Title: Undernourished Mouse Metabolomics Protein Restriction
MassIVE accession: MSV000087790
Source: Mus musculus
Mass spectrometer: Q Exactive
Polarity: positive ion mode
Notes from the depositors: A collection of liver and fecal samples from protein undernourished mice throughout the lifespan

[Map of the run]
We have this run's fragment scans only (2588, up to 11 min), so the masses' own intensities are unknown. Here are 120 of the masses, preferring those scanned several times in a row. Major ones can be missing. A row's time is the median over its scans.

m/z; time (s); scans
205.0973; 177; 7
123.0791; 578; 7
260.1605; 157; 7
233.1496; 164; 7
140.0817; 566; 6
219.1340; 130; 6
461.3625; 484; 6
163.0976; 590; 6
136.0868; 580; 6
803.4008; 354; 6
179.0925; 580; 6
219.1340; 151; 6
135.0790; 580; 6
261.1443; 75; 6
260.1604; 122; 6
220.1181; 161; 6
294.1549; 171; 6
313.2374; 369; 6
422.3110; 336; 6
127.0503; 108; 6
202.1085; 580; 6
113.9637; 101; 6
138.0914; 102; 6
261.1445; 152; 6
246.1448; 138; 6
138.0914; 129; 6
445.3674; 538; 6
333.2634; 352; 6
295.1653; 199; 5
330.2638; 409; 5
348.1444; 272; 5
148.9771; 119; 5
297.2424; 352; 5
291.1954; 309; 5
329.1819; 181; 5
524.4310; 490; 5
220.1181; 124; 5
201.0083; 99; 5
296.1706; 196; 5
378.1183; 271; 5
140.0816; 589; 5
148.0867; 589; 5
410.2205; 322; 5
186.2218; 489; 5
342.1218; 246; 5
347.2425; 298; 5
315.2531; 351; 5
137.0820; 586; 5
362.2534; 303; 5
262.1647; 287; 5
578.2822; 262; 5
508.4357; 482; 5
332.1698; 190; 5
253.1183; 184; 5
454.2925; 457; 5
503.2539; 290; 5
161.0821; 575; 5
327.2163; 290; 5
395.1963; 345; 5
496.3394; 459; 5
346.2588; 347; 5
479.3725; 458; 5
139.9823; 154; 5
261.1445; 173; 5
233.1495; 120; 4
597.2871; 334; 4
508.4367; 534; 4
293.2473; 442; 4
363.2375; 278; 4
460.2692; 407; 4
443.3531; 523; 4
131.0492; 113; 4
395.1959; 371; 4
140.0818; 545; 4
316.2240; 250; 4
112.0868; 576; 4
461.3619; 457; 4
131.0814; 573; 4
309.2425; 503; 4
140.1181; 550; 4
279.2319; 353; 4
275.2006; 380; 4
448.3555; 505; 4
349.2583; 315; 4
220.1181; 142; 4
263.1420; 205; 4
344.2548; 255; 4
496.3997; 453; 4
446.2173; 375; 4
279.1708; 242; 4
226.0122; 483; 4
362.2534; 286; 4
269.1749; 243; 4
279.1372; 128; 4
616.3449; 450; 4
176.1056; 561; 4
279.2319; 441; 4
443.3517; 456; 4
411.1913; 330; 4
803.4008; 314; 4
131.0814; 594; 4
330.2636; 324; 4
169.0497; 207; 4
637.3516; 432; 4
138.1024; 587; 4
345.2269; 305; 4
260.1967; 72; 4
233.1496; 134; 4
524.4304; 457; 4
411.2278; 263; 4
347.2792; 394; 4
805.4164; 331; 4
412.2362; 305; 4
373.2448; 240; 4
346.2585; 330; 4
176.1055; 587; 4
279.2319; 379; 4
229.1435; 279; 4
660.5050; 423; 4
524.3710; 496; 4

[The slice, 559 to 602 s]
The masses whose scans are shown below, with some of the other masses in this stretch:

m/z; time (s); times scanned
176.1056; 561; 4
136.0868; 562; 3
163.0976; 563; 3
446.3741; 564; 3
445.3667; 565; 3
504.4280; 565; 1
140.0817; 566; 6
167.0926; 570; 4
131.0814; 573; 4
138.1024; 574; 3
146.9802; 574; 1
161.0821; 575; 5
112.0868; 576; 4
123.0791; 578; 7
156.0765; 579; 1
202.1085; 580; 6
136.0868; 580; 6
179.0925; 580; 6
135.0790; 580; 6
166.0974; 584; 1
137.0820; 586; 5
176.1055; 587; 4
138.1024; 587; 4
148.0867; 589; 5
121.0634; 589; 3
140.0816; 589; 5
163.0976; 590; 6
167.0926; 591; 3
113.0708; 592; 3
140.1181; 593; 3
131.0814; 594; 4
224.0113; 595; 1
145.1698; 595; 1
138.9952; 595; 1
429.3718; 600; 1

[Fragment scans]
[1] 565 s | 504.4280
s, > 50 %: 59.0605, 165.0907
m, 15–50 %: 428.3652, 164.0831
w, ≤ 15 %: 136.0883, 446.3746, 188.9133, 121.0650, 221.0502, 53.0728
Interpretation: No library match. No formula scored well. Low-mass fragments fit 121.0650 C8H9O+, 59.0605 C2H7N2+.

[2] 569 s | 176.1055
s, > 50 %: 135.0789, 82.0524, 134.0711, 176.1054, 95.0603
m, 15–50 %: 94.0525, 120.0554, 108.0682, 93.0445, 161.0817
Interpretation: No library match. No formula scored well. Low-mass fragments fit 161.0817 C8H9N4+, 134.0711 C7H8N3+, 120.0554 C6H6N3+.

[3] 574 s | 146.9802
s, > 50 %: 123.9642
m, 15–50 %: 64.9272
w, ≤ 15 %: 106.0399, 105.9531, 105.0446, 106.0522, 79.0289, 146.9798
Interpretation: Probably not a sample metabolite as such: magnesium adduct ion, MgC2H4N2O2Cl+. Estimated probability 0.69.

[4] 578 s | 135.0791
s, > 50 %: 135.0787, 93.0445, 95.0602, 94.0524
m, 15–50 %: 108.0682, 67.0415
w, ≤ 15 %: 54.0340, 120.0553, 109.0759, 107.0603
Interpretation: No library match. No formula scored well. Losses from the precursor: HCN to 108.0682. Low-mass fragments fit 120.0553 C6H6N3+, 107.0603 C6H7N2+, 95.0602 C5H7N2+, 93.0445 C5H5N2+.

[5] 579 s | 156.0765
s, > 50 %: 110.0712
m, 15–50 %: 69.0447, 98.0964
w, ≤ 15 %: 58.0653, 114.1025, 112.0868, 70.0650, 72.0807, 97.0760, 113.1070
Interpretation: Tentatively histidine, NC(Cc1c[nH]cn1)C(=O)O (C6H9N3O2, [M+H]+). Estimated probability 0.62.
Assigned peaks:
58.0653: C3H8N+ (loss of C3H2N2O2)
69.0447: C3H5N2+ (loss of C3H5NO2)
70.0650: C4H8N+ (loss of C2H2N2O2)
72.0807: C4H10N+ (loss of C2N2O2)
97.0760: C5H9N2+ (loss of CHNO2)
110.0712: C5H8N3+ (loss of CH2O2)
112.0868: C5H10N3+ (loss of CO2)
Chance of each structure for C6H9N3O2 [M+H]+:
histidine, NC(Cc1c[nH]cn1)C(=O)O 62%
not listed 38%

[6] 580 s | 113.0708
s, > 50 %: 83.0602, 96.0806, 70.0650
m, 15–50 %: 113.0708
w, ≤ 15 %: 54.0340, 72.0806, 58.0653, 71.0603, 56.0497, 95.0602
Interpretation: Likely formula C5H8N2O ([M+H]+, ion C5H9N2O+). Estimated probability 0.75.
Assigned peaks:
54.0340: C3H4N+ (loss of C2H5NO)
56.0497: C3H6N+ (loss of C2H3NO)
58.0653: C3H8N+ (loss of C2HNO)
70.0650: C4H8N+ (loss of HNCO)
71.0603: C3H7N2+ (loss of C2H2O)
83.0602: C4H7N2+ (loss of CH2O)
95.0602: C5H7N2+ (loss of H2O)
113.0708: C5H9N2O+ precursor

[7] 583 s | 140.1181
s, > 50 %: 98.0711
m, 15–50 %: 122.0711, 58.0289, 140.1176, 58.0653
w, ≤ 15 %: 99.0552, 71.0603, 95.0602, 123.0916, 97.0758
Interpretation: Likely formula C7H13N3 ([M+H]+, ion C7H14N3+). Estimated probability 0.88.
Assigned peaks:
58.0653: C3H8N+ (loss of C4H6N2)
71.0603: C3H7N2+ (loss of C4H7N)
95.0602: C5H7N2+ (loss of C2H7N)
97.0758: C5H9N2+ (loss of C2H5N)
98.0711: C4H8N3+ (loss of C3H6)
123.0916: C7H11N2+ (loss of NH3)
140.1176: C7H14N3+ precursor

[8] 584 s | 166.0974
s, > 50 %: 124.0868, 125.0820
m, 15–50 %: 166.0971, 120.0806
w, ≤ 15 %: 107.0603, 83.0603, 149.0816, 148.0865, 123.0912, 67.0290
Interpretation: Likely formula C8H11N3O ([M+H]+, ion C8H12N3O+). Estimated probability 0.85.
Assigned peaks:
67.0290: C3H3N2+ (loss of C5H9NO)
83.0603: C4H7N2+ (loss of C4H5NO)
107.0603: C6H7N2+ (loss of C2H5NO)
123.0912: C7H11N2+ (loss of HNCO)
124.0868: C6H10N3+ (loss of C2H2O)
148.0865: C8H10N3+ (loss of H2O)
166.0971: C8H12N3O+ precursor
Chance of each structure for C8H11N3O [M+H]+:
N-(2,5-dimethylpyrimidin-4-yl)acetamide, CC(=O)Nc1nc(C)ncc1C (in silico) 9%
CC(=O)Nc1cnc(C)nc1C (in silico) 4%
CC(=O)Nc1nc(C)cnc1C (in silico) 4%
not listed 83%

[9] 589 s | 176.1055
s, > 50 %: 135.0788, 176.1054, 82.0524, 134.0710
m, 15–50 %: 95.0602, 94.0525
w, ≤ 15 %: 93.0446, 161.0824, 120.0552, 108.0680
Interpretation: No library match. No formula scored well. Low-mass fragments fit 161.0824 C8H9N4+, 134.0710 C7H8N3+, 120.0552 C6H6N3+.

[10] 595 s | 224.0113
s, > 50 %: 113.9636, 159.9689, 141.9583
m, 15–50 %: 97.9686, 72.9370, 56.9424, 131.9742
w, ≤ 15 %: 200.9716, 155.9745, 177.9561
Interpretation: Likely inorganic or metal-containing ion. Estimated probability 0.80.

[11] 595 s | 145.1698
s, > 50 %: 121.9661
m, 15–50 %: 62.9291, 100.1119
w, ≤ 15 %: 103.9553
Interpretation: Likely formula C8H20N2 ([M+H]+, ion C8H21N2+). Some main peaks are unassigned, so the spectrum may be mixed.

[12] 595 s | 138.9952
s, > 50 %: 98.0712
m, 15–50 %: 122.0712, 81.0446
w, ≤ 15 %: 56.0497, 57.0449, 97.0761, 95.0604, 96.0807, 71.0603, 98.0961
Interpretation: Likely inorganic or metal-containing ion. A better scan would help confirm this. Estimated probability 0.77.

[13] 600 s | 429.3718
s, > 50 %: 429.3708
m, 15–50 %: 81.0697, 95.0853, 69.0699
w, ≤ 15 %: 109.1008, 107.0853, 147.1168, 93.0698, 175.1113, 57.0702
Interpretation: Likely formula C29H48O2 ([M+H]+, ion C29H49O2+). Estimated probability 0.82.
Assigned peaks:
57.0702: C4H9+
69.0699: C5H9+
81.0697: C6H9+
93.0698: C7H9+
95.0853: C7H11+
107.0853: C8H11+
109.1008: C8H13+
147.1168: C11H15+
175.1113: C12H15O+
429.3708: C29H49O2+ precursor
Chance of each structure for C29H48O2 [M+H]+:
CCC(CCC(C)C1CCC2C3C(=O)C=C4CC(O)CCC4(C)C3CCC12C)C(C)C 25%
Stigmastane-3,6-dione, CCC(CCC(C)C1CCC2C3CC(=O)C4CC(=O)CCC4(C)C3CCC12C)C(C)C 16%
CCC(CCC(C)C1CCC2C3C(C=O)=C4CC(O)CCC4(C)C3CCC12C)C(C)C 10%
CC(=O)OC1CCC2(C)C(CC=C3C2CCC2(C)C3CCC2C(C)CCCC(C)C)C1 5%
CCC(CCC(C)C1CCC2C3C(=O)C(=O)C4CCCCC4(C)C3CCC12C)C(C)C 5%
not listed 39%

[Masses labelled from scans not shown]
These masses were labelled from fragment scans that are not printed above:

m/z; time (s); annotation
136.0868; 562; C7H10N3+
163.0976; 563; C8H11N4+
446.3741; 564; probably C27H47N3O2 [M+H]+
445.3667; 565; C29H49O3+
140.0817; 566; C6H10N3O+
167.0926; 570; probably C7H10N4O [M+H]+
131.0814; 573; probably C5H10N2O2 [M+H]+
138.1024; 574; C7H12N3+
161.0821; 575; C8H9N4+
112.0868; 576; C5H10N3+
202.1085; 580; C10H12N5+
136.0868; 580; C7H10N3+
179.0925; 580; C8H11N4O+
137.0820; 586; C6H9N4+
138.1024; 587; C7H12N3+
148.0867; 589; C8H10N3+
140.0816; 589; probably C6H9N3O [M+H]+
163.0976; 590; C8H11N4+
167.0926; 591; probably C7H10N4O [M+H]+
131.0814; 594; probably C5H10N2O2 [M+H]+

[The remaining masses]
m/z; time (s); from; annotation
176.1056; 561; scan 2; unknown
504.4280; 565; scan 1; unknown
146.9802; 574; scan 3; probably a magnesium adduct ion
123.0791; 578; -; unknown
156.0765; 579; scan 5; tentatively histidine, C6H9N3O2 [M+H]+
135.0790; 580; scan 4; unknown
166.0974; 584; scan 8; probably C8H11N3O [M+H]+
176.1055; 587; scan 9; unknown
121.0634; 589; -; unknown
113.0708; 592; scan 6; probably C5H8N2O [M+H]+
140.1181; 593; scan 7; probably C7H13N3 [M+H]+
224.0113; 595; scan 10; probably an inorganic or metal-containing ion
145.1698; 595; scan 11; probably C8H20N2 [M+H]+ (the spectrum may be mixed)
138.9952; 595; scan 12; probably an inorganic or metal-containing ion
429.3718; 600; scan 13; probably C29H48O2 [M+H]+